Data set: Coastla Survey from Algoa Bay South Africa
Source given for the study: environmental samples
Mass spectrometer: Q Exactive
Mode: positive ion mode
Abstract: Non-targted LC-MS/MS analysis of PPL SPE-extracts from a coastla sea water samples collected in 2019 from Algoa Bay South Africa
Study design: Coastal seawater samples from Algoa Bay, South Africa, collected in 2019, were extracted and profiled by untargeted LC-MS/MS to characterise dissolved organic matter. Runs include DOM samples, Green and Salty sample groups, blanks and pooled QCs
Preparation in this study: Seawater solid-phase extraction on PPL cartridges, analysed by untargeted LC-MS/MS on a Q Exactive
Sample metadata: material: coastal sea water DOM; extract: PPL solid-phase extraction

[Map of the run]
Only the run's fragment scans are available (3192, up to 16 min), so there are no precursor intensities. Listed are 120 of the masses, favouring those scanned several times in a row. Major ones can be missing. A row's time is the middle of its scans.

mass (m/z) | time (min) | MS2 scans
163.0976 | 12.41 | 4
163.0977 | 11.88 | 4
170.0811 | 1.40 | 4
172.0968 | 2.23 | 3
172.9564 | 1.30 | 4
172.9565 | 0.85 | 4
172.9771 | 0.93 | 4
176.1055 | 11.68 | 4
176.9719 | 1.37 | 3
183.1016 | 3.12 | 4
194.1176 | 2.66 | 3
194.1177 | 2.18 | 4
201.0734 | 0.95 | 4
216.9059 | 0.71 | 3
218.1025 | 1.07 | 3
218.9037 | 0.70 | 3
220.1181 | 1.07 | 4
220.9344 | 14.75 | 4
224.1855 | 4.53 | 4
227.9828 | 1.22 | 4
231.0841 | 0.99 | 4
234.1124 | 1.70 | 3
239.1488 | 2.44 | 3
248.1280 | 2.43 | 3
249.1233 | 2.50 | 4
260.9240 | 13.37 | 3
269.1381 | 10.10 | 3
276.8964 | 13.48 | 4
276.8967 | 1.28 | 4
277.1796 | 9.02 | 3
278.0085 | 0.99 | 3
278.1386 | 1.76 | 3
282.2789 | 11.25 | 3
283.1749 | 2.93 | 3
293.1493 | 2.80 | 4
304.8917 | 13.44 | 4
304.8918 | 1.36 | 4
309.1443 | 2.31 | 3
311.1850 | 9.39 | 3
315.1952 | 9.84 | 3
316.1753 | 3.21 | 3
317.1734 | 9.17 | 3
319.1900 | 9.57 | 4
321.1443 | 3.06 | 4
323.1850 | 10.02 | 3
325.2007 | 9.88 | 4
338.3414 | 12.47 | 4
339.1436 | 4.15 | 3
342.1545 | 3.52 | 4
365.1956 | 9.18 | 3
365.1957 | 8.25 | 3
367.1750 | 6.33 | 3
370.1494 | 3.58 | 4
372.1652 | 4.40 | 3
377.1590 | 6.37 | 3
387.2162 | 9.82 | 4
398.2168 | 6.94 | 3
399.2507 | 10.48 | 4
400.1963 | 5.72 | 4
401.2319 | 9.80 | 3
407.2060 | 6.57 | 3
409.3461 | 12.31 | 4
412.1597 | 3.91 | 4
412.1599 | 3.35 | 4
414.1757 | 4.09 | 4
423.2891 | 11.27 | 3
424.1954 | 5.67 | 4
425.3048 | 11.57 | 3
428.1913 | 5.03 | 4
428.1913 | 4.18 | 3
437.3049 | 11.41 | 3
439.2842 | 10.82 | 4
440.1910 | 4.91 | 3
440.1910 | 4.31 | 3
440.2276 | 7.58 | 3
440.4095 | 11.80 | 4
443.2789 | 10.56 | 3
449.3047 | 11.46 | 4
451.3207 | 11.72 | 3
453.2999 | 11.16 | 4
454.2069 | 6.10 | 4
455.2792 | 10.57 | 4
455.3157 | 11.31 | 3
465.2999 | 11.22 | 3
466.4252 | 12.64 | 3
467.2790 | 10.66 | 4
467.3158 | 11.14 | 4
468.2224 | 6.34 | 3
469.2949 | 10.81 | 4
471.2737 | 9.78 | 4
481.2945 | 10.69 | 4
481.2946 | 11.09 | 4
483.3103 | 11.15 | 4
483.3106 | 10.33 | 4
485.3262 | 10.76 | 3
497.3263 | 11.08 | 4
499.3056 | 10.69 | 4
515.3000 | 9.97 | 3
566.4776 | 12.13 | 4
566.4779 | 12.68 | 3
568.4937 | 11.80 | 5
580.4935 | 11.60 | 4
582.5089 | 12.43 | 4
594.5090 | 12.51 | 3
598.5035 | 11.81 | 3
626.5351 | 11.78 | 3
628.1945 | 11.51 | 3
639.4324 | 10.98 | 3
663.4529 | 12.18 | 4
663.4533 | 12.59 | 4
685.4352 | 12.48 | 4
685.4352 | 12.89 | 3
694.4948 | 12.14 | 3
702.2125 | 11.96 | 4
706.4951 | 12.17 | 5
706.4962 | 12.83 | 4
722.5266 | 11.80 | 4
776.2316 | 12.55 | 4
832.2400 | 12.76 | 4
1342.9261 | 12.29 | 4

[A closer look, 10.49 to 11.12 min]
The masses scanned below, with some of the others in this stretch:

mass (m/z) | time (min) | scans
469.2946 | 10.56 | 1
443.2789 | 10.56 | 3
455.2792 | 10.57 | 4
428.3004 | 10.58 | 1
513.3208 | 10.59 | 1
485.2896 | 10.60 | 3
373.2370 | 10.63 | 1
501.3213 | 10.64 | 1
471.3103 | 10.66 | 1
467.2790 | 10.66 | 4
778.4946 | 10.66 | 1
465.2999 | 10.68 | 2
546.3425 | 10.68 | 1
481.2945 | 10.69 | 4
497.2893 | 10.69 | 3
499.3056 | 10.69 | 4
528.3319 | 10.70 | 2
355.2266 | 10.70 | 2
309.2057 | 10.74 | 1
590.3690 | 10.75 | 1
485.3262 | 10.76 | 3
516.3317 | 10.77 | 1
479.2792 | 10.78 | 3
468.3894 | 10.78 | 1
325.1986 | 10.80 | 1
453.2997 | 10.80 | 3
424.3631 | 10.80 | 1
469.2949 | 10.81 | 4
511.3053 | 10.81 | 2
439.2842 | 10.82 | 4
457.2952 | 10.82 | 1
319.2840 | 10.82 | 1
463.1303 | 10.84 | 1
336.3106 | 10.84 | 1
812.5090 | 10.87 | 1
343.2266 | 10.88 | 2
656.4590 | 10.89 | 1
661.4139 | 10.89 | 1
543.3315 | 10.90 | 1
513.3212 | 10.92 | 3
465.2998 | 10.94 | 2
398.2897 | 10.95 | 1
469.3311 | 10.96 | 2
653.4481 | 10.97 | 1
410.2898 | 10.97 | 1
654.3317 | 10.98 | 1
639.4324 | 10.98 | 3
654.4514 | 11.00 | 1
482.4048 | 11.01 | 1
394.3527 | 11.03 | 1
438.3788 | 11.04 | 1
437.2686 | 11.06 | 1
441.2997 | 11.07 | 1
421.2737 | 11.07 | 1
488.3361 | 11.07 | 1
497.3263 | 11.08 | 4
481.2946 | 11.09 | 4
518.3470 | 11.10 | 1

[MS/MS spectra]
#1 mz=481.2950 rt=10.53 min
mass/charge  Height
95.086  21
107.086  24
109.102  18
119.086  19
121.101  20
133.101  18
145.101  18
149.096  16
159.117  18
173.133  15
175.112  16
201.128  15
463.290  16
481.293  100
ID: Ion formula probably C30H41O5+.
Peaks:
  95.086 C7H11+
  107.086 C8H11+
  109.102 C8H13+
  119.086 C9H11+
  173.133 C13H17+
  201.128 C14H17O+
  481.293 C30H41O5+ (precursor)

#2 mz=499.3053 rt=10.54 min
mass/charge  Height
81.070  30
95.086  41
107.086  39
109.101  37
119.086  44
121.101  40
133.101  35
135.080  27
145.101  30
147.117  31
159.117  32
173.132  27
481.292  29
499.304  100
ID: Composition C30H43O6+; not identified further.
Peaks:
  81.070 C6H9+
  95.086 C7H11+
  107.086 C8H11+
  109.101 C8H13+
  119.086 C9H11+
  147.117 C11H15+
  173.132 C13H17+
  499.304 C30H43O6+ (precursor)

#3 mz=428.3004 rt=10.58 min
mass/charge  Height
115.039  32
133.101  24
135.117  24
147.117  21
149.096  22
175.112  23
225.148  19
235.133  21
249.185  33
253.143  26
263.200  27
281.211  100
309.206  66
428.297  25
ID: C23H42NO6+; most likely C23H38O6 as [M+NH4]+. No structure assigned.
Peaks:
  115.039 C5H7O3+
  135.117 C10H15+
  147.117 C11H15+
  225.148 C13H21O3+
  235.133 C14H19O3+
  249.185 C16H25O2+ (C7H17NO4 lost)
  253.143 C14H21O4+ (C9H21NO2 lost)
  263.200 C17H27O2+ (C6H15NO4 lost)
  281.211 C17H29O3+ (C6H13NO3 lost)
  309.206 C18H29O4+ (C5H13NO2 lost)
  428.297 C23H42NO6+ (precursor)

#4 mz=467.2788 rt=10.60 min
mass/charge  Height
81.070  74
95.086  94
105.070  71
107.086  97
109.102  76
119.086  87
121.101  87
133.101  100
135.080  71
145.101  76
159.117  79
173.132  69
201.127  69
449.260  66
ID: Level 3: related to the [M+H]+ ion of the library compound, C#CCOC(=O)C1(C)CCC2(C)CCC3(C)C(=C2C1)CC(=O)C1C2(C)CCC(OC(C)=O)C(C)(C)C2CCC13C, with -C6H12 (-84.0939 Da). Ion C29H39O5+, neutral C29H38O5. The link is tentative.
Peaks:
  81.070 C6H9+
  95.086 C7H11+
  105.070 C8H9+
  107.086 C8H11+
  109.102 C8H13+
  119.086 C9H11+
  173.132 C13H17+

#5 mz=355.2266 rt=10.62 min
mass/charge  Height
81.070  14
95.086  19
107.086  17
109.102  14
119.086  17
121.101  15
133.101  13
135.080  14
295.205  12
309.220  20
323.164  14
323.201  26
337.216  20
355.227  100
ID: Composition C23H31O3+; not identified further.
Peaks:
  81.070 C6H9+
  95.086 C7H11+
  107.086 C8H11+
  109.102 C8H13+
  119.086 C9H11+
  295.205 C21H27O+ (C2H4O2 lost)
  309.220 C22H29O+ (CH2O2 lost)
  323.201 C22H27O2+ (CH4O lost)
  337.216 C23H29O2+ (H2O lost)
  355.227 C23H31O3+ (precursor)

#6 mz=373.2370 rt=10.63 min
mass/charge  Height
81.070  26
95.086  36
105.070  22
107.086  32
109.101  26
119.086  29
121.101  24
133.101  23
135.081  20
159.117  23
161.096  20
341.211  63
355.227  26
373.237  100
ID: Composition C23H33O4+; not identified further.
Structure candidates, most likely first:
  Prorenoate, CC12CCC(=O)C=C1C1CC1C1C2CCC2(C)C1CCC2(O)CCC(=O)O as [M+H]+ (16%)
  COC1CC2(O)C(C)C3C4(O)COC4CC(C)C3(C)C(=O)C(O)C(=C1C)C2(C)C as [M+H-2H2O]+ (12%)
  COC1CC2(O)C(C)C3C4(O)COC4CC(O)C3(C)C(=O)C(C)C(=C1C)C2(C)C as [M+H-2H2O]+ (6%)
  COC1C(=O)C2(C)C(OC)CC3OCC3(O)C2C(C)C2(O)CCC(C)=C1C2(C)C as [M+H-2H2O]+ (4%)
  something else (62%)
Peaks:
  81.070 C6H9+
  95.086 C7H11+
  105.070 C8H9+
  107.086 C8H11+
  109.101 C8H13+
  119.086 C9H11+
  341.211 C22H29O3+ (CH4O lost)
  355.227 C23H31O3+ (H2O lost)
  373.237 C23H33O4+ (precursor)

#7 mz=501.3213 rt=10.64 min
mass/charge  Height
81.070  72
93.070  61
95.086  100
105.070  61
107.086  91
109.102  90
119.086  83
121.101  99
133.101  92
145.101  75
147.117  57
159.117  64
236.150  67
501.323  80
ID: Composition C30H45O6+; not identified further.
Peaks:
  81.070 C6H9+
  93.070 C7H9+
  95.086 C7H11+
  105.070 C8H9+
  107.086 C8H11+
  109.102 C8H13+
  119.086 C9H11+
  147.117 C11H15+
  501.323 C30H45O6+ (precursor)

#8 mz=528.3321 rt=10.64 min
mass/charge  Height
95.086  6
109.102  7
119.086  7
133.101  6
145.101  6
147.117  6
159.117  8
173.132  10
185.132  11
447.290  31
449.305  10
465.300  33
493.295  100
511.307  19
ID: C31H46NO6+; most likely C31H42O6 as [M+NH4]+. No structure assigned.
Peaks:
  95.086 C7H11+
  109.102 C8H13+
  119.086 C9H11+
  147.117 C11H15+
  173.132 C13H17+
  185.132 C14H17+
  447.290 C30H39O3+
  449.305 C30H41O3+ (CH5NO3 lost)
  465.300 C30H41O4+ (CH5NO2 lost)
  493.295 C31H41O5+ (H2O + NH3 lost)

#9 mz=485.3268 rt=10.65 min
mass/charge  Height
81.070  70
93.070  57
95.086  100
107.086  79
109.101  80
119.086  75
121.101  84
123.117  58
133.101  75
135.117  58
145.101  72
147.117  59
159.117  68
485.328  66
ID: Ion formula probably C30H45O5+. A better scan would help confirm this.
Peaks:
  81.070 C6H9+
  93.070 C7H9+
  95.086 C7H11+
  107.086 C8H11+
  109.101 C8H13+
  119.086 C9H11+
  123.117 C9H15+
  135.117 C10H15+
  147.117 C11H15+
  485.328 C30H45O5+ (precursor)

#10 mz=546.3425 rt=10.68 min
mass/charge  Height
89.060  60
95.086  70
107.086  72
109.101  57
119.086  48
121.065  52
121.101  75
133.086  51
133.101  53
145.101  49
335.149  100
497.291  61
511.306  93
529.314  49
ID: Ion formula probably C31H48NO7+.
Peaks:
  95.086 C7H11+
  107.086 C8H11+
  109.101 C8H13+
  119.086 C9H11+
  121.065 C8H9O+
  335.149 C18H23O6+
  497.291 C30H41O6+
  511.306 C31H43O6+ (H2O + NH3 lost)

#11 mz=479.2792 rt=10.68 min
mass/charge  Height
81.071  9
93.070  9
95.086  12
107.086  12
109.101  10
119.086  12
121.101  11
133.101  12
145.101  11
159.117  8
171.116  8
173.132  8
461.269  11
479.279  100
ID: Ion formula probably C30H39O5+.
Peaks:
  81.071 C6H9+
  93.070 C7H9+
  95.086 C7H11+
  107.086 C8H11+
  109.101 C8H13+
  119.086 C9H11+
  171.116 C13H15+
  173.132 C13H17+
  461.269 C30H37O4+ (H2O lost)
  479.279 C30H39O5+ (precursor)

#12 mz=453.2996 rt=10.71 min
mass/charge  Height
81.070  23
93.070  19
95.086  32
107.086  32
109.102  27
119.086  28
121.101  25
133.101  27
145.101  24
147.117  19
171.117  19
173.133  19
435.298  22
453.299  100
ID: Composition C29H41O4+; not identified further.
Peaks:
  81.070 C6H9+
  93.070 C7H9+
  95.086 C7H11+
  107.086 C8H11+
  109.102 C8H13+
  119.086 C9H11+
  147.117 C11H15+
  171.117 C13H15+
  173.133 C13H17+
  453.299 C29H41O4+ (precursor)

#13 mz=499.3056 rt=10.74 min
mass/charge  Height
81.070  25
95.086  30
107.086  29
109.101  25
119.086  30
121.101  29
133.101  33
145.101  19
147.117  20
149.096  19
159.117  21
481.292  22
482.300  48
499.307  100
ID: Composition C30H43O6+; not identified further.
Peaks:
  81.070 C6H9+
  95.086 C7H11+
  107.086 C8H11+
  109.101 C8H13+
  119.086 C9H11+
  147.117 C11H15+
  499.307 C30H43O6+ (precursor)

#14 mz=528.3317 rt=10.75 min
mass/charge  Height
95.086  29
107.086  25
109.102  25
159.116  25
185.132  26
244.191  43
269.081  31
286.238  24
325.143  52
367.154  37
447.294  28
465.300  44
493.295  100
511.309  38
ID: Ion formula probably C31H46NO6+.
Peaks:
  95.086 C7H11+
  107.086 C8H11+
  109.102 C8H13+
  185.132 C14H17+
  244.191 C13H26NO3+
  269.081 C16H13O4+
  286.238 C16H32NO3+
  325.143 C20H21O4+
  465.300 C30H41O4+ (CH5NO2 lost)
  493.295 C31H41O5+ (H2O + NH3 lost)

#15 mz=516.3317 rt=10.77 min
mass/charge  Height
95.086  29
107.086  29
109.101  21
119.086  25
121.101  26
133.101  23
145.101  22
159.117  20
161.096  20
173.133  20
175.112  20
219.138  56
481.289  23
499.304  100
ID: Ion formula probably C30H46NO6+.
Peaks:
  95.086 C7H11+
  107.086 C8H11+
  109.101 C8H13+
  119.086 C9H11+
  173.133 C13H17+
  219.138 C14H19O2+
  499.304 C30H43O6+ (NH3 lost)

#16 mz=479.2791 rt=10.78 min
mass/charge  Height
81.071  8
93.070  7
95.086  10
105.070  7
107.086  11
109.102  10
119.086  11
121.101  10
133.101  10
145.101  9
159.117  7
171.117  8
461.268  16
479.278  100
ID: Ion formula probably C30H39O5+.
Peaks:
  81.071 C6H9+
  93.070 C7H9+
  95.086 C7H11+
  105.070 C8H9+
  107.086 C8H11+
  109.102 C8H13+
  119.086 C9H11+
  171.117 C13H15+
  461.268 C30H37O4+ (H2O lost)
  479.278 C30H39O5+ (precursor)

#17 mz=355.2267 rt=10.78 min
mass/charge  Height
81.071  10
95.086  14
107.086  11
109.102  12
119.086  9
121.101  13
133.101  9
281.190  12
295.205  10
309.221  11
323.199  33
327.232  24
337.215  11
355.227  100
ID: Composition C23H31O3+; not identified further.
Peaks:
  81.071 C6H9+
  95.086 C7H11+
  107.086 C8H11+
  109.102 C8H13+
  119.086 C9H11+
  281.190 C20H25O+ (C3H6O2 lost)
  295.205 C21H27O+ (C2H4O2 lost)
  309.221 C22H29O+ (CH2O2 lost)
  327.232 C22H31O2+ (CO lost)
  337.215 C23H29O2+ (H2O lost)
  355.227 C23H31O3+ (precursor)

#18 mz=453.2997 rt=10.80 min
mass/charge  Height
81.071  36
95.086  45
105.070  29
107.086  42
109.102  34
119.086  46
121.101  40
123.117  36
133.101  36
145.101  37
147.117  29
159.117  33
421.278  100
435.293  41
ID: Ion formula probably C29H41O4+.
Peaks:
  81.071 C6H9+
  95.086 C7H11+
  105.070 C8H9+
  107.086 C8H11+
  109.102 C8H13+
  119.086 C9H11+
  123.117 C9H15+
  147.117 C11H15+

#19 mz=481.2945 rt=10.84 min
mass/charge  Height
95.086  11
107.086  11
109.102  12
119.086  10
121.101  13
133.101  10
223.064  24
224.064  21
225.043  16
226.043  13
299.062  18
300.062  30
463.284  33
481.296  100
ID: Ion formula probably C30H41O5+.
Peaks:
  95.086 C7H11+
  107.086 C8H11+
  109.102 C8H13+
  119.086 C9H11+
  463.284 C30H39O4+ (H2O lost)
  481.296 C30H41O5+ (precursor)

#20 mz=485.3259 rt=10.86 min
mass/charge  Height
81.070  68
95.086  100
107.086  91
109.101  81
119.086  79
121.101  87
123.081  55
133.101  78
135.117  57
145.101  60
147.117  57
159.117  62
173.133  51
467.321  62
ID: Composition C30H45O5+; not identified further.
Peaks:
  81.070 C6H9+
  95.086 C7H11+
  107.086 C8H11+
  109.101 C8H13+
  119.086 C9H11+
  135.117 C10H15+
  147.117 C11H15+
  173.133 C13H17+

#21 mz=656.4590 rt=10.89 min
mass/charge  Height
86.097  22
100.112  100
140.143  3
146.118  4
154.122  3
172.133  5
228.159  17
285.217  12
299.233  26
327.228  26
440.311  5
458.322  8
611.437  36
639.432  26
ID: C33H62N5O8+; most likely C33H58N4O8 as [M+NH4]+. No structure assigned. Class: Peptidomimetics.
Structure candidates for C33H58N4O8 [M+NH4]+, most likely first:
  CC(C)CC1NC(=O)C(C(C)C)NC(=O)CC(C)COC(=O)C(CC(C)C)N(C)C(=O)C(C(C)C)NC(=O)C(C(C)C)OC1=O (16%)
  Sporidesmolide-I, CC(C)CC1N=C(O)C(C(C)C)N=C(O)C(C(C)C)OC(=O)C(CC(C)C)N(C)C(=O)C(C(C)C)N=C(O)C(C(C)C)OC1=O (7%)
  something else (77%)
Peaks:
  86.097 C5H12N+
  100.112 C6H14N+
  146.118 C7H16NO2+
  172.133 C9H18NO2+
  228.159 C12H22NO3+
  285.217 C15H29N2O3+
  299.233 C16H31N2O3+
  327.228 C17H31N2O4+
  440.311 C23H42N3O5+
  458.322 C23H44N3O6+ (C10H18N2O2 lost)
  611.437 C32H59N4O7+ (CH3NO lost)
  639.432 C33H59N4O8+ (NH3 lost)

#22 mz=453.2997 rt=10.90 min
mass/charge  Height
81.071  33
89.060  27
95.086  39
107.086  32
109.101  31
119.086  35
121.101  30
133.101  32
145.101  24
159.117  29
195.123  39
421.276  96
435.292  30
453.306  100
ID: Fragments with one fitting formula: 119.086 C9H11+, 109.101 C8H13+, 107.086 C8H11+, 95.086 C7H11+.

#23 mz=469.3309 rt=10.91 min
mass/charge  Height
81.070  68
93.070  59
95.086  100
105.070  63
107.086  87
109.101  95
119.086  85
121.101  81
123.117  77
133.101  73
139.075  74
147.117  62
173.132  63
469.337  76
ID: C30H45O4+; most likely C30H44O4 as [M+H]+. No structure assigned. A better scan would help confirm this.
Peaks:
  81.070 C6H9+
  93.070 C7H9+
  95.086 C7H11+
  105.070 C8H9+
  107.086 C8H11+
  109.101 C8H13+
  119.086 C9H11+
  123.117 C9H15+
  139.075 C8H11O2+
  147.117 C11H15+
  173.132 C13H17+

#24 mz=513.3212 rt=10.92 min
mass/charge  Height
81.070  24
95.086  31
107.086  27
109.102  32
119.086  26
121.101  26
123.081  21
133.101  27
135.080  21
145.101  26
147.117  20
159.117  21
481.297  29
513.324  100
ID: Ion formula probably C31H45O6+.
Peaks:
  81.070 C6H9+
  95.086 C7H11+
  107.086 C8H11+
  109.102 C8H13+
  119.086 C9H11+
  147.117 C11H15+
  513.324 C31H45O6+ (precursor)

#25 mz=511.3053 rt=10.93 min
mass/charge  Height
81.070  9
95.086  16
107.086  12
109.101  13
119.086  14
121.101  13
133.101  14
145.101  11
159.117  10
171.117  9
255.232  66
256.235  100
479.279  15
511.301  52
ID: Losses from the precursor: CH4O to 479.279. Fragments with one fitting formula: 171.117 C13H15+, 119.086 C9H11+, 109.101 C8H13+, 107.086 C8H11+, 81.070 C6H9+.

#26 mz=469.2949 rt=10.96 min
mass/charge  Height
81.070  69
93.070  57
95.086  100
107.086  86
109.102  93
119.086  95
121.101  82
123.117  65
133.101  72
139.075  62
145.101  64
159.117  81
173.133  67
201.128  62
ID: Ion formula probably C29H41O5+.
Peaks:
  81.070 C6H9+
  93.070 C7H9+
  95.086 C7H11+
  107.086 C8H11+
  109.102 C8H13+
  119.086 C9H11+
  123.117 C9H15+
  139.075 C8H11O2+
  173.133 C13H17+
  201.128 C14H17O+

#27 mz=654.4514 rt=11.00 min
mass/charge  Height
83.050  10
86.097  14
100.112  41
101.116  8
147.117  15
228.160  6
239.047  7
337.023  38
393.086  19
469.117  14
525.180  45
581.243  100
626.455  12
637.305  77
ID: Composition C34H61N4O8+; not identified further. The selected precursor is its M+1 isotope peak.

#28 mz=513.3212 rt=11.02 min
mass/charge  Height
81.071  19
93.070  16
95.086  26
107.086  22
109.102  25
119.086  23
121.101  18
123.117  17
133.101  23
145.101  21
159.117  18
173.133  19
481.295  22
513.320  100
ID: Ion formula probably C31H45O6+.
Peaks:
  81.071 C6H9+
  93.070 C7H9+
  95.086 C7H11+
  107.086 C8H11+
  109.102 C8H13+
  119.086 C9H11+
  123.117 C9H15+
  173.133 C13H17+
  481.295 C30H41O5+ (CH4O lost)
  513.320 C31H45O6+ (precursor)

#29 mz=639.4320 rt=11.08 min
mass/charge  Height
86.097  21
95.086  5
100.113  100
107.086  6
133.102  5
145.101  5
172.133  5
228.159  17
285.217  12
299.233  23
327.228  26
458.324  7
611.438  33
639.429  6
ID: C33H59N4O8+; most likely C33H58N4O8 as [M+H]+. No structure assigned. Class: Peptidomimetics.
Peaks:
  86.097 C5H12N+
  95.086 C7H11+
  100.113 C6H14N+
  107.086 C8H11+
  172.133 C9H18NO2+
  228.159 C12H22NO3+
  285.217 C15H29N2O3+
  299.233 C16H31N2O3+
  327.228 C17H31N2O4+
  611.438 C32H59N4O7+ (CO lost)
  639.429 C33H59N4O8+ (precursor)

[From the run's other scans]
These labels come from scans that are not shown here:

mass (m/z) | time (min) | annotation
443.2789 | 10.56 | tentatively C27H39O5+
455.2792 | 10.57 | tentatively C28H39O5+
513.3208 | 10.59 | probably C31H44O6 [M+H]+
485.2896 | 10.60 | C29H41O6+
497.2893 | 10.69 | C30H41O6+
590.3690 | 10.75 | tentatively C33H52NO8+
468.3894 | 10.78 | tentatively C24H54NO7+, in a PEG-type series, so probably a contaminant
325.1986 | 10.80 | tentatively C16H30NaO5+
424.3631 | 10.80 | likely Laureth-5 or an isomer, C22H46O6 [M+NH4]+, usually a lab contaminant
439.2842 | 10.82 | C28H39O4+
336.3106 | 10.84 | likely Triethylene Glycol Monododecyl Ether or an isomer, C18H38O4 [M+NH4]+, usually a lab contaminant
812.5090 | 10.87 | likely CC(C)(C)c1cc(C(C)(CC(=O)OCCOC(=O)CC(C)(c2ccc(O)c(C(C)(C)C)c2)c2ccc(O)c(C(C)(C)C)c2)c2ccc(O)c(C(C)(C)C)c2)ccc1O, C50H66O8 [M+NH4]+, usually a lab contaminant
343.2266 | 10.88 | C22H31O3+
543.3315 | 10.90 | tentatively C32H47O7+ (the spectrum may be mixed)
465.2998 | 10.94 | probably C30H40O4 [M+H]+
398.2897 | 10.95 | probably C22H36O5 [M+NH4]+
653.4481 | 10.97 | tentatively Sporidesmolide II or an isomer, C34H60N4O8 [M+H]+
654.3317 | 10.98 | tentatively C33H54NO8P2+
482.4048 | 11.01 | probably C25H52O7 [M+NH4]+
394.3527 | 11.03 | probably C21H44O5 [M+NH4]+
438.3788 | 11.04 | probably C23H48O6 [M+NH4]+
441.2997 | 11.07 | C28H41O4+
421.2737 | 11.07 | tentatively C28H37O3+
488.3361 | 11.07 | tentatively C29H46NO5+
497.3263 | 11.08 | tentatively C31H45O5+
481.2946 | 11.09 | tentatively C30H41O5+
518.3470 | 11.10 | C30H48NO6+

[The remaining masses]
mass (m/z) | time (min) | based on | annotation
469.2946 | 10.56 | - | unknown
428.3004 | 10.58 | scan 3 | probably C23H38O6 [M+NH4]+
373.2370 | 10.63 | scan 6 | C23H33O4+
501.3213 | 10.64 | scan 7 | C30H45O6+
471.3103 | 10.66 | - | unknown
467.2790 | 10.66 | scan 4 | probably C29H38O5 [M+H]+
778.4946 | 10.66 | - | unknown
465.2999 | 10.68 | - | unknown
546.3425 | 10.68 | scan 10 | tentatively C31H48NO7+
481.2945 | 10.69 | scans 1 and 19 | tentatively C30H41O5+
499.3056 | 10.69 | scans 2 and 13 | C30H43O6+
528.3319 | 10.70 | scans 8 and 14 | probably C31H42O6 [M+NH4]+
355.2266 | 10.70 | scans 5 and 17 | C23H31O3+
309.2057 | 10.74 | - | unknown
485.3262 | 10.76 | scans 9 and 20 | tentatively C30H45O5+
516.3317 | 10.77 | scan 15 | tentatively C30H46NO6+
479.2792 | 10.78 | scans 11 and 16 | tentatively C30H39O5+
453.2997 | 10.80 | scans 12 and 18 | C29H41O4+
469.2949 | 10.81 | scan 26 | tentatively C29H41O5+
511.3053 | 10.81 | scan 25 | unknown
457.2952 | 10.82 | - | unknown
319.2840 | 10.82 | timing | probably [M+H]+ of the molecule that gives 336.3106 (likely Triethylene Glycol Monododecyl Ether or an isomer), usually a lab contaminant
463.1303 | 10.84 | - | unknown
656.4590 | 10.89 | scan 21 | probably C33H58N4O8 [M+NH4]+
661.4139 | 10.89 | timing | probably [M+Na]+ of the molecule that gives 656.4590 (C33H58N4O8)
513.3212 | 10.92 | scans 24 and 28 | tentatively C31H45O6+
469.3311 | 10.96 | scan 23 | probably C30H44O4 [M+H]+
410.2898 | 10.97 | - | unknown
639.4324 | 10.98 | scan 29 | probably C33H58N4O8 [M+H]+
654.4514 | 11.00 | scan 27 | perhaps an isotope peak of C34H61N4O8+
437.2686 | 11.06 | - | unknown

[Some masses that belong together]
- At 10.84 min, 2 masses probably come from one molecule, likely Triethylene Glycol Monododecyl Ether or an isomer (C18H38O4), usually a lab contaminant: 336.3106 [M+NH4]+ and 319.2840 [M+H]+.
- At 10.89 min, 2 masses probably come from one molecule, C33H58N4O8: 656.4590 [M+NH4]+ and 661.4139 [M+Na]+.